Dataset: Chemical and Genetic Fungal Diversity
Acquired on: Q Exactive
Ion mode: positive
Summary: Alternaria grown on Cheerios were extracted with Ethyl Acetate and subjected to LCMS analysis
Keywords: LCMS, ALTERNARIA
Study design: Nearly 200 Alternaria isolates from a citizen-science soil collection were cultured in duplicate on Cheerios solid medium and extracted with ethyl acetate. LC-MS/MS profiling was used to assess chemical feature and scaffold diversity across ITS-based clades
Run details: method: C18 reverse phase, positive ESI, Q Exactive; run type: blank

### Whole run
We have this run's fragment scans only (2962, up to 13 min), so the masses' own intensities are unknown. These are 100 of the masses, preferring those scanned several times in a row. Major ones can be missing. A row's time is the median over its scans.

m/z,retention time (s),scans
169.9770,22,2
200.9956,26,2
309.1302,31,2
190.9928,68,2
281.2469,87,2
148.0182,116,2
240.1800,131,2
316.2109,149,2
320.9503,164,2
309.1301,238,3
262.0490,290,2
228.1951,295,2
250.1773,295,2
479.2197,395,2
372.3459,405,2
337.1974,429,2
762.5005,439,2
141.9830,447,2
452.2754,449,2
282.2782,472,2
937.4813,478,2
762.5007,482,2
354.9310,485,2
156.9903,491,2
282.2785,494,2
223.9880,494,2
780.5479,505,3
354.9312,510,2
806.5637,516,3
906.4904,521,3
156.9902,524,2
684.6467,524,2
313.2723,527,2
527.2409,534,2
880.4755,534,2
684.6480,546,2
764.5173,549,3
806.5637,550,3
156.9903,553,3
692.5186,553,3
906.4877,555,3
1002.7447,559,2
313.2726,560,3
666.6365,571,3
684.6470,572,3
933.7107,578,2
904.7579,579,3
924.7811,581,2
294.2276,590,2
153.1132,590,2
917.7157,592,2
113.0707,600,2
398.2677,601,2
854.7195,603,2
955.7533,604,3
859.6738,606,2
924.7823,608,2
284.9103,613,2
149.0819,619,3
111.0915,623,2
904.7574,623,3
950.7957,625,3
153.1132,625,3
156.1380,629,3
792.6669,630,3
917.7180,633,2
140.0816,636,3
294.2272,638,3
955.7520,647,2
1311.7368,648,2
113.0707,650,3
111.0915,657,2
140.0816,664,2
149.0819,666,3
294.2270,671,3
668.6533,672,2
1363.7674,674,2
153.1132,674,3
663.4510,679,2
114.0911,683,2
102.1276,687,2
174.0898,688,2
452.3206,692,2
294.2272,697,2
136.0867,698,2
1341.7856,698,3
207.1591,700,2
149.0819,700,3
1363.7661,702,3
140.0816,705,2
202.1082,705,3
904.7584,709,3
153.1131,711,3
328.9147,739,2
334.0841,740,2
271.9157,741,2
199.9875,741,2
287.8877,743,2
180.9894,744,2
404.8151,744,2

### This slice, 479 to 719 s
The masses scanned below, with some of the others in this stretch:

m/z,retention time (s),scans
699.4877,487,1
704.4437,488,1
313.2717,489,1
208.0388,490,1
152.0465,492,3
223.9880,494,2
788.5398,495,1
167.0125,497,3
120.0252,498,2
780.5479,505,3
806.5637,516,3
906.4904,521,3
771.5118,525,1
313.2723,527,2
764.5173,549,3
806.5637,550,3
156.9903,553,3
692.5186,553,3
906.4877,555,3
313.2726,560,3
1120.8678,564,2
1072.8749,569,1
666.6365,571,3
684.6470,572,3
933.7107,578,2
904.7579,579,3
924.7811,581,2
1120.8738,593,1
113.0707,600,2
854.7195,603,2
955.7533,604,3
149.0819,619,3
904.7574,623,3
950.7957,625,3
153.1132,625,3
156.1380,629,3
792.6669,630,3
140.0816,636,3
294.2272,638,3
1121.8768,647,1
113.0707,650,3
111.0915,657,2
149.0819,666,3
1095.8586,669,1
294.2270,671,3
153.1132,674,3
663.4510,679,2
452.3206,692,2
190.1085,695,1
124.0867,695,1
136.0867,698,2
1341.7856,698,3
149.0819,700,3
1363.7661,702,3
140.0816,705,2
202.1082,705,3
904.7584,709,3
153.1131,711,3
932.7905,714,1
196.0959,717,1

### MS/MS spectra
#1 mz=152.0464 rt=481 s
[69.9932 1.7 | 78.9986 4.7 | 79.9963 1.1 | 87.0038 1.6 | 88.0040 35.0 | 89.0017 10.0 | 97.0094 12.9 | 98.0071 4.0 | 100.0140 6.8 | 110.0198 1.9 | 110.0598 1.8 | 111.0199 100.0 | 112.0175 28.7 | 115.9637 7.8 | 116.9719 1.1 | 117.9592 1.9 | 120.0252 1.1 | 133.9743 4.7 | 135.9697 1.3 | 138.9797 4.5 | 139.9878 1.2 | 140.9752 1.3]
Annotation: Best ion formula, uncertain: C6H11KNO+. Another ion of the same compound would help confirm this.
Peak formulas, by exact mass:
  111.0199 C4H8KO+ (loss of C2H3N)

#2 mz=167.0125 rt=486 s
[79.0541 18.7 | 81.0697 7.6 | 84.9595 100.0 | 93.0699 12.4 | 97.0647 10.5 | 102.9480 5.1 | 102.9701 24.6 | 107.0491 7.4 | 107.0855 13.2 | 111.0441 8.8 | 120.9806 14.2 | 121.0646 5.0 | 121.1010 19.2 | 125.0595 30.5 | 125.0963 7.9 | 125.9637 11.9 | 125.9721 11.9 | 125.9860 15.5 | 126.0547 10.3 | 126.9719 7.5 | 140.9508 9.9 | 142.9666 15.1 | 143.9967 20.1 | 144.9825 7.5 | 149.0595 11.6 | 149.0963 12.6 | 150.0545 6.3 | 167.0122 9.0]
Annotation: Likely inorganic or metal-containing ion. This scan alone may not settle the call.

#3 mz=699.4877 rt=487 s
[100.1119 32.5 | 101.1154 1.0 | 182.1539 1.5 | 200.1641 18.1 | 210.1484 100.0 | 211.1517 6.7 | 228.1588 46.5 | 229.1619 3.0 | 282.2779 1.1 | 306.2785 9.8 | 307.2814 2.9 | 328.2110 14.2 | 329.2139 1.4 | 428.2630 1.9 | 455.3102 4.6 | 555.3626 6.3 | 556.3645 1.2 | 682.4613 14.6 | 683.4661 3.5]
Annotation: Enniatin A, C36H63N3O9, [M+NH4]+, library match (level 2). SMILES CCC(C)C1C(=O)OC(C(C)C)C(=O)N(C)C(C(C)CC)C(=O)OC(C(C)C)C(=O)N(C)C(C(C)CC)C(=O)OC(C(C)C)C(=O)N1C Stereochemistry is not determined.
Peak formulas, by exact mass:
  100.1119 C6H14N+
  182.1539 C11H20NO+
  200.1641 C11H22NO2+
  210.1484 C12H20NO2+
  228.1588 C12H22NO3+
  328.2110 C17H30NO5+
  428.2630 C22H38NO7+
  455.3102 C24H43N2O6+
  555.3626 C29H51N2O8+
  682.4613 C36H64N3O9+ (loss of NH3)

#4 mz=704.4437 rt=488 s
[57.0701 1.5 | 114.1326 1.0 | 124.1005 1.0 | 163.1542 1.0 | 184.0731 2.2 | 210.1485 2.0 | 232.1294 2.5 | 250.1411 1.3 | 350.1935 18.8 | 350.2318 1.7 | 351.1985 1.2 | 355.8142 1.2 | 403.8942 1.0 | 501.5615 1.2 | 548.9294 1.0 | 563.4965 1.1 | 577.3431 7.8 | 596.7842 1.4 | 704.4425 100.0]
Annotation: Elutes with scan 3, and together they fit one molecule, C36H63N3O9, as [M+NH4]+ there and [M+Na]+ here. [M+Na]+ of C36H63N3O9; a weak lead is Enniatin A, CCC(C)C1C(=O)OC(C(C)C)C(=O)N(C)C(C(C)CC)C(=O)OC(C(C)C)C(=O)N(C)C(C(C)CC)C(=O)OC(C(C)C)C(=O)N1C or something close to it.
Peak formulas, by exact mass:
  57.0701 C4H9+
  210.1485 C12H20NO2+
  250.1411 C12H21NNaO3+
  350.1935 C17H29NNaO5+
  350.2318 C20H32NO4+
  577.3431 C29H50N2NaO8+
  704.4425 C36H63N3NaO9+ precursor

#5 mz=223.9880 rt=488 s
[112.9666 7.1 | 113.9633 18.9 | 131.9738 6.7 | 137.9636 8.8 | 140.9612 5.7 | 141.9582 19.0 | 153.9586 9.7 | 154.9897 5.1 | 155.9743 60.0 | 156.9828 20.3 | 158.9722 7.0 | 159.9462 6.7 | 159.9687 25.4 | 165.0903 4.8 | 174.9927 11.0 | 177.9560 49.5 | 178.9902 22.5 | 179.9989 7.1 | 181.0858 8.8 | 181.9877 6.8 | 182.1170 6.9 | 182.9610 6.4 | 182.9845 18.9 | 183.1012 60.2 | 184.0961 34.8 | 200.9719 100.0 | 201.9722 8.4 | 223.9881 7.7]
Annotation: Likely inorganic or metal-containing ion.

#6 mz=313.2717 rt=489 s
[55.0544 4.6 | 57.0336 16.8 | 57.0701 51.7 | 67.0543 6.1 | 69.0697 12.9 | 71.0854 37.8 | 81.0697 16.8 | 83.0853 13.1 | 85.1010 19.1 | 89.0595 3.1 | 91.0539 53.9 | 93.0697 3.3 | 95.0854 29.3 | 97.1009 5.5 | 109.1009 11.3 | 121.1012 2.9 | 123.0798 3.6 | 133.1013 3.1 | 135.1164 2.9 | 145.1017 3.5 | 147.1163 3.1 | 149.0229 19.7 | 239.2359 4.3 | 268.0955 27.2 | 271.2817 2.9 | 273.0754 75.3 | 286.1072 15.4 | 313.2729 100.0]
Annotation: The ion is C19H37O3+.
Peak formulas, by exact mass:
  55.0544 C4H7+
  57.0336 C3H5O+
  57.0701 C4H9+
  67.0543 C5H7+
  69.0697 C5H9+
  71.0854 C5H11+
  81.0697 C6H9+
  83.0853 C6H11+
  85.1010 C6H13+
  91.0539 C7H7+
  93.0697 C7H9+
  95.0854 C7H11+
  97.1009 C7H13+
  109.1009 C8H13+
  123.0798 C8H11O+
  133.1013 C10H13+
  145.1017 C11H13+
  147.1163 C11H15+
  239.2359 C16H31O+ (loss of C3H6O2)
  313.2729 C19H37O3+ precursor

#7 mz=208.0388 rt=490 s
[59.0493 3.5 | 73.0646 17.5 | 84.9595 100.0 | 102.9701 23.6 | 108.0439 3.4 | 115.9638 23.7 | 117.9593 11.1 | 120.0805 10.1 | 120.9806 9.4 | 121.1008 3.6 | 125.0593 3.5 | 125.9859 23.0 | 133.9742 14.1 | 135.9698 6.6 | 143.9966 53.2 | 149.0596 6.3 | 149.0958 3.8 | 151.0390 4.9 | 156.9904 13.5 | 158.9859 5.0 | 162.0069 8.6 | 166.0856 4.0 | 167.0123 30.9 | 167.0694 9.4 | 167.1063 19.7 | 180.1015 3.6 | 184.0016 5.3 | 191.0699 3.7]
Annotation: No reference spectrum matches. No formula scored well. By mass alone: 73.0646 C4H9O+.

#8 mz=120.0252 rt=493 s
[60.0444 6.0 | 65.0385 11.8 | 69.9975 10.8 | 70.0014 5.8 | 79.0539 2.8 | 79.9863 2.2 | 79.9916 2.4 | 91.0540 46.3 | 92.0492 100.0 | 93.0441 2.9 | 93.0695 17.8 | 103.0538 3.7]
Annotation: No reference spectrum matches. No formula scored well.

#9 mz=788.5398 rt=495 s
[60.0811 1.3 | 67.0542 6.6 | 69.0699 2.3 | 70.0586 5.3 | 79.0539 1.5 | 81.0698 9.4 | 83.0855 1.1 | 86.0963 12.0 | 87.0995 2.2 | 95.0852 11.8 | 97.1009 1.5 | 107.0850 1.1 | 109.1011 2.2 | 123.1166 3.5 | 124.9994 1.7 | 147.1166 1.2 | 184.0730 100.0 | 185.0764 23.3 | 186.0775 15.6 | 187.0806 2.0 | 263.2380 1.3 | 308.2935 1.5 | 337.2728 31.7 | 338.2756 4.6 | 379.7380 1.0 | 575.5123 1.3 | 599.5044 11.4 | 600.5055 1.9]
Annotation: Likely the lipid PS 36:2 (C42H78NO10P, [M+H]+).
Peak formulas, by exact mass:
  67.0542 C5H7+
  81.0698 C6H9+
  86.0963 C5H12N+
  95.0852 C7H11+
  184.0730 C5H15NO4P+
  337.2728 C21H37O3+

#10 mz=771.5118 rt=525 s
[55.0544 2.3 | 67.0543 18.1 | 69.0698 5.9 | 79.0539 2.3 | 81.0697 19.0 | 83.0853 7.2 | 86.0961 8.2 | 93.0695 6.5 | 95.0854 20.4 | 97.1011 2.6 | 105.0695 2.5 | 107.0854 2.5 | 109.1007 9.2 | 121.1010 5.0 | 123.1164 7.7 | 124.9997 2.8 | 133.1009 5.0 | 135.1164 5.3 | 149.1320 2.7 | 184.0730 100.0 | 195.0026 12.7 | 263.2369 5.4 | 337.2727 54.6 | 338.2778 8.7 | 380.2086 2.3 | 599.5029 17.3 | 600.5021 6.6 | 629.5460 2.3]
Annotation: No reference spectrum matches. No formula scored well. By mass alone: 135.1164 C10H15+, 123.1164 C9H15+, 121.1010 C9H13+, 109.1007 C8H13+, 95.0854 C7H11+, 93.0695 C7H9+, 86.0961 C5H12N+, 83.0853 C6H11+, 81.0697 C6H9+, 69.0698 C5H9+, 67.0543 C5H7+.

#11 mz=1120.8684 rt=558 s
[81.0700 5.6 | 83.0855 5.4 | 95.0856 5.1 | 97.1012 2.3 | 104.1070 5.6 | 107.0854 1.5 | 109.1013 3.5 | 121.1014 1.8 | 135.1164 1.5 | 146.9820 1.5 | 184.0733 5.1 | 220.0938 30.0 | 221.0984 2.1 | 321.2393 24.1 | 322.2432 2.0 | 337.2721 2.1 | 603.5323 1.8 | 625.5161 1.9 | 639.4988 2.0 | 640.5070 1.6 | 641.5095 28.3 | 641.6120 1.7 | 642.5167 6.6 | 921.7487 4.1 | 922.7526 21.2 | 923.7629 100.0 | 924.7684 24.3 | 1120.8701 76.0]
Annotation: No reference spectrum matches. No formula scored well. By mass alone: 104.1070 C5H14NO+, 95.0856 C7H11+, 83.0855 C6H11+, 81.0700 C6H9+.

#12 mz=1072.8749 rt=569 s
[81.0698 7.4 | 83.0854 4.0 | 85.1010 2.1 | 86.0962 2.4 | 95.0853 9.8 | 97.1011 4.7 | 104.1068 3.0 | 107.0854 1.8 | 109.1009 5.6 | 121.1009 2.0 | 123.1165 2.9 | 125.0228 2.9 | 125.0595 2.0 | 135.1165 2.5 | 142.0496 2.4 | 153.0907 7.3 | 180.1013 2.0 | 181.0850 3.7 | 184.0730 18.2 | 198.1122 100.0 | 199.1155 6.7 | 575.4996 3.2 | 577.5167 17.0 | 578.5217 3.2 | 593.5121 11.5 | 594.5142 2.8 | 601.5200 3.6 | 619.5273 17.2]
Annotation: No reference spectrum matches. No formula scored well. By mass alone: 109.1009 C8H13+, 95.0853 C7H11+, 81.0698 C6H9+.

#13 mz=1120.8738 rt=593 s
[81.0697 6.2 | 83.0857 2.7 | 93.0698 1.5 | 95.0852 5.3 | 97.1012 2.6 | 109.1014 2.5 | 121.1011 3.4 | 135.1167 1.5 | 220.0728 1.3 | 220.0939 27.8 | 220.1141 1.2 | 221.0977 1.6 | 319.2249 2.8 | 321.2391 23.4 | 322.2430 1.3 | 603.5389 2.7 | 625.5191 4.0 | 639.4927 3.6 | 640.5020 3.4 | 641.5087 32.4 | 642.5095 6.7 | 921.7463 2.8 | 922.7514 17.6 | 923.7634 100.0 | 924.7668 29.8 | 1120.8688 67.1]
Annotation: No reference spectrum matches. No formula scored well. By mass alone: 95.0852 C7H11+, 81.0697 C6H9+.

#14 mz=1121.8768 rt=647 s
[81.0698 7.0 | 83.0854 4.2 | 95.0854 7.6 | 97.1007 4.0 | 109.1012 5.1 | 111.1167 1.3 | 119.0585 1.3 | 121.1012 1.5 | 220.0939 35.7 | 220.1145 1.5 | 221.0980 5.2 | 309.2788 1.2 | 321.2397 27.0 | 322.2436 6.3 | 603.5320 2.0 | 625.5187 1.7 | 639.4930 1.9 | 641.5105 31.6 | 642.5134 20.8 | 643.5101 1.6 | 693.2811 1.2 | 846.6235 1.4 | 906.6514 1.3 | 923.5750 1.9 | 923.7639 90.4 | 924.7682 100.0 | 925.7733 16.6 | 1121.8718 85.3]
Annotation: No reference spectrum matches. No formula scored well. By mass alone: 109.1012 C8H13+, 95.0854 C7H11+, 81.0698 C6H9+.

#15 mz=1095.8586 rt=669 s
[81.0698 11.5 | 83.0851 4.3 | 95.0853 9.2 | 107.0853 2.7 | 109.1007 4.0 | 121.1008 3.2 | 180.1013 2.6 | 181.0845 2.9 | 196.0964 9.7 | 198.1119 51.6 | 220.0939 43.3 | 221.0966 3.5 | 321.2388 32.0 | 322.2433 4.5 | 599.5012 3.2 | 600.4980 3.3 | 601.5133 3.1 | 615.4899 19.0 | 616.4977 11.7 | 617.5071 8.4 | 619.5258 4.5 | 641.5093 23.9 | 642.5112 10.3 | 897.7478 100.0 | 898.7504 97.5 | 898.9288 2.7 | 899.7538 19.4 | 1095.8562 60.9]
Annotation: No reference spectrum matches. No formula scored well. By mass alone: 95.0853 C7H11+, 81.0698 C6H9+.

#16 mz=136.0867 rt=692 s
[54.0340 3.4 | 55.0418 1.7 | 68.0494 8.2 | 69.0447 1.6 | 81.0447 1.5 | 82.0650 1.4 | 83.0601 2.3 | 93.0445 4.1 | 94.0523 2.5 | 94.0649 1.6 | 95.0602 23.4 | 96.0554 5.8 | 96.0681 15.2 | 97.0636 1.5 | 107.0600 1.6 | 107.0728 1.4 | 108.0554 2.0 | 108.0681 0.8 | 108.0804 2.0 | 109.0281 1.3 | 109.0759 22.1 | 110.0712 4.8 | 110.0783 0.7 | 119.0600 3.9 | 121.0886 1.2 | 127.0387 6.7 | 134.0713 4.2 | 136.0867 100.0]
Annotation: The ion is C7H10N3+.
Peak formulas, by exact mass:
  54.0340 C3H4N+ (loss of C4H6N2)
  68.0494 C4H6N+ (loss of C3H4N2)
  69.0447 C3H5N2+ (loss of C4H5N)
  81.0447 C4H5N2+ (loss of C3H5N)
  82.0650 C5H8N+ (loss of C2H2N2)
  83.0601 C4H7N2+ (loss of C3H3N)
  93.0445 C5H5N2+ (loss of C2H5N)
  94.0523 C5H6N2+•
  94.0649 C6H8N+ (loss of CH2N2)
  95.0602 C5H7N2+ (loss of C2H3N)
  96.0554 C4H6N3+ (loss of C3H4)
  107.0600 C6H7N2+ (loss of CH3N)
  108.0554 C5H6N3+ (loss of C2H4)
  109.0759 C6H9N2+ (loss of HCN)
  110.0712 C5H8N3+ (loss of C2H2)
  119.0600 C7H7N2+ (loss of NH3)
  136.0867 C7H10N3+ precursor

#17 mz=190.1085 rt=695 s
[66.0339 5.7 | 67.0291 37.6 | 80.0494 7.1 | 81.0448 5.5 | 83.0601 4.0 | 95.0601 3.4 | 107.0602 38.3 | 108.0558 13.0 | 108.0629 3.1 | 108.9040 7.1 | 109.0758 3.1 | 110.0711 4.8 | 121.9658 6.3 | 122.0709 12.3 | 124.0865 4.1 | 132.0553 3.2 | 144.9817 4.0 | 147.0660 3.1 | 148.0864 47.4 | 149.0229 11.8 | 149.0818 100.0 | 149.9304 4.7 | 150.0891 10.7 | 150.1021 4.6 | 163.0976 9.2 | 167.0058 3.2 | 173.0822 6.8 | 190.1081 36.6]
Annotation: The ion is C9H12N5+.
Peak formulas, by exact mass:
  66.0339 C4H4N+
  67.0291 C3H3N2+
  80.0494 C5H6N+
  81.0448 C4H5N2+
  83.0601 C4H7N2+
  107.0602 C6H7N2+ (loss of C3H5N3)
  108.0558 C5H6N3+ (loss of C4H6N2)
  110.0711 C5H8N3+ (loss of C4H4N2)
  122.0709 C6H8N3+ (loss of C3H4N2)
  124.0865 C6H10N3+ (loss of C3H2N2)
  148.0864 C8H10N3+ (loss of CH2N2)
  149.0818 C7H9N4+ (loss of C2H3N)
  150.0891 C7H10N4+•
  150.1021 C8H12N3+ (loss of CN2)
  163.0976 C8H11N4+ (loss of HCN)
  173.0822 C9H9N4+ (loss of NH3)
  190.1081 C9H12N5+ precursor

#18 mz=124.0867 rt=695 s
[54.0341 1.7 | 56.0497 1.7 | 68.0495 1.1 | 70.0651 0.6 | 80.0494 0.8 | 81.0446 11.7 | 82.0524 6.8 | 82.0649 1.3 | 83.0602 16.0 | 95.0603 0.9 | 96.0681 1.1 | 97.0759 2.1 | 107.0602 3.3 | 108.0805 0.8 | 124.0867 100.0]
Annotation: The ion is C6H10N3+.
Peak formulas, by exact mass:
  54.0341 C3H4N+ (loss of C3H6N2)
  56.0497 C3H6N+ (loss of C3H4N2)
  68.0495 C4H6N+ (loss of C2H4N2)
  80.0494 C5H6N+ (loss of CH4N2)
  81.0446 C4H5N2+ (loss of C2H5N)
  82.0649 C5H8N+ (loss of CH2N2)
  83.0602 C4H7N2+ (loss of C2H3N)
  95.0603 C5H7N2+ (loss of CH3N)
  97.0759 C5H9N2+ (loss of HCN)
  107.0602 C6H7N2+ (loss of NH3)
  124.0867 C6H10N3+ precursor

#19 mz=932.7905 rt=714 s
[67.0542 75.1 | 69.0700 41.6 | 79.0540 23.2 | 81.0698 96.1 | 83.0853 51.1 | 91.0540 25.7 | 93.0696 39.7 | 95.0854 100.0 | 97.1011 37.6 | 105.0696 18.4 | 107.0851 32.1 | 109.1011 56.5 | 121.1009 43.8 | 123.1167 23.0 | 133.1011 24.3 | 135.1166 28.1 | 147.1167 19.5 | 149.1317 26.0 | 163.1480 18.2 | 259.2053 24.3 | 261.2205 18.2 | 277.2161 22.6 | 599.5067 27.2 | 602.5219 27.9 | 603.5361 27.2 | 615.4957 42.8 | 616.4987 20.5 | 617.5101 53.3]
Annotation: Best ion formula, uncertain: C57H106NO8+.
Peak formulas, by exact mass:
  67.0542 C5H7+
  69.0700 C5H9+
  79.0540 C6H7+
  81.0698 C6H9+
  83.0853 C6H11+
  91.0540 C7H7+
  93.0696 C7H9+
  95.0854 C7H11+
  97.1011 C7H13+
  105.0696 C8H9+
  107.0851 C8H11+
  109.1011 C8H13+
  121.1009 C9H13+
  123.1167 C9H15+
  133.1011 C10H13+
  135.1166 C10H15+
  147.1167 C11H15+
  149.1317 C11H17+
  163.1480 C12H19+
  259.2053 C18H27O+
  261.2205 C18H29O+
  277.2161 C18H29O2+
  615.4957 C39H67O5+

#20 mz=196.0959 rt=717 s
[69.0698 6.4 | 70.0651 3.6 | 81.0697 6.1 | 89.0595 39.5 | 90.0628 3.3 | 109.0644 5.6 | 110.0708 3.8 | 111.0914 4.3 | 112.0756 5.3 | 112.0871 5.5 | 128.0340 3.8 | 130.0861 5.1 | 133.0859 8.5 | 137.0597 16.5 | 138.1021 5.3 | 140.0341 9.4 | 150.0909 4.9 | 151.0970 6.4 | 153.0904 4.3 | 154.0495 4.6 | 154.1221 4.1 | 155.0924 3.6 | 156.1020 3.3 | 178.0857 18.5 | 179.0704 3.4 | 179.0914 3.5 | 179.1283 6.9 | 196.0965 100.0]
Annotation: Best ion formula, uncertain: C10H14NO3+.
Peak formulas, by exact mass:
  69.0698 C5H9+
  70.0651 C4H8N+
  81.0697 C6H9+
  89.0595 C4H9O2+
  109.0644 C7H9O+ (loss of C3H5NO2)
  112.0756 C6H10NO+ (loss of C4H4O2)
  128.0340 C5H6NO3+ (loss of C5H8)
  130.0861 C6H12NO2+ (loss of C4H2O)
  137.0597 C8H9O2+ (loss of C2H5NO)
  140.0341 C6H6NO3+ (loss of C4H8)
  150.0909 C9H12NO+ (loss of CH2O2)
  153.0904 C9H13O2+ (loss of HNCO)
  154.0495 C7H8NO3+ (loss of C3H6)
  178.0857 C10H12NO2+ (loss of H2O)
  179.0704 C10H11O3+ (loss of NH3)
  196.0965 C10H14NO3+ precursor

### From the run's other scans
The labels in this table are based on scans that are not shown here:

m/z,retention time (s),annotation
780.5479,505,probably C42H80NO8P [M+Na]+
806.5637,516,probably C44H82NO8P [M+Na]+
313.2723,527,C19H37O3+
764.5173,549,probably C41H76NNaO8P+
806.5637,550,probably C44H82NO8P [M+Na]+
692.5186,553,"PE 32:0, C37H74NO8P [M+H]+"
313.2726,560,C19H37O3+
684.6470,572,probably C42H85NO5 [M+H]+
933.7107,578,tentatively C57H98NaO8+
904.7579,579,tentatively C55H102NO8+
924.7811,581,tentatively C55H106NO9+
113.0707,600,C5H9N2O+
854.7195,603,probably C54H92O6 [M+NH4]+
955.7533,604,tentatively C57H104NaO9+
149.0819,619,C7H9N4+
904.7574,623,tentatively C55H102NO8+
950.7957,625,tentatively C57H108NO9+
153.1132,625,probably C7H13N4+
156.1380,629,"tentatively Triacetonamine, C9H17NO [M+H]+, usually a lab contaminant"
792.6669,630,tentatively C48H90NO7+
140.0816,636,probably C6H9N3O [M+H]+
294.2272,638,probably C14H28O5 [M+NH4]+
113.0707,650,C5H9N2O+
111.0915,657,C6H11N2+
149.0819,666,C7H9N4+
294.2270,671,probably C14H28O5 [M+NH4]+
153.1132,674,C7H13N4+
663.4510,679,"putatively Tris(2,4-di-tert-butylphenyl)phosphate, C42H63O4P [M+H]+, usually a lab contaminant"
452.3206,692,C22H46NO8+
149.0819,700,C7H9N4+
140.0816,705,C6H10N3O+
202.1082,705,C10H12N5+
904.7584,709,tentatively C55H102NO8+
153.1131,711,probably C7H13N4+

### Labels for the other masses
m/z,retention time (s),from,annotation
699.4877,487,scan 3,"putatively Enniatin A or an isomer, C36H63N3O9 [M+NH4]+"
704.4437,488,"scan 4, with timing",probably [M+Na]+ of the molecule that gives 699.4877 (putatively Enniatin A or an isomer)
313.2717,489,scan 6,C19H37O3+
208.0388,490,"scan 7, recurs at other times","unknown (perhaps background, or a peak's tail)"
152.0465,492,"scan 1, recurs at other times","tentatively C6H11KNO+ (perhaps background, or a peak's tail)"
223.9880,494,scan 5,probably an inorganic or metal-containing ion
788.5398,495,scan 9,"likely PS 36:2, C42H78NO10P [M+H]+"
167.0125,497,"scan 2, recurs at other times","probably an inorganic or metal-containing ion (perhaps background, or a peak's tail)"
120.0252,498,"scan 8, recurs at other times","unknown (perhaps background, or a peak's tail)"
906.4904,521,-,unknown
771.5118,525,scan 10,unknown
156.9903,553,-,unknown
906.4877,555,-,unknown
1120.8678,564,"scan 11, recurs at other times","unknown (perhaps background, or a peak's tail)"
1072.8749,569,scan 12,unknown
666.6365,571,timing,probably [M+H-H2O]+ of the molecule that gives 684.6470 (C42H85NO5)
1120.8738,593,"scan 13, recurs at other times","unknown (perhaps background, or a peak's tail)"
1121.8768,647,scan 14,unknown
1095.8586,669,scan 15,unknown
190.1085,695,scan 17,C9H12N5+
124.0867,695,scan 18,C6H10N3+
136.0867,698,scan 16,C7H10N3+
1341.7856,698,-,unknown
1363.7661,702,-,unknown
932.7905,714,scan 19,tentatively C57H106NO8+
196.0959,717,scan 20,tentatively C10H14NO3+

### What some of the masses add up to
- At 487 s, 2 masses probably come from one molecule, putatively Enniatin A or an isomer (C36H63N3O9): 699.4877 [M+NH4]+ and 704.4437 [M+Na]+.
- At 572 s, 2 masses probably come from one molecule, C42H85NO5: 684.6470 [M+H]+ and 666.6365 [M+H-H2O]+.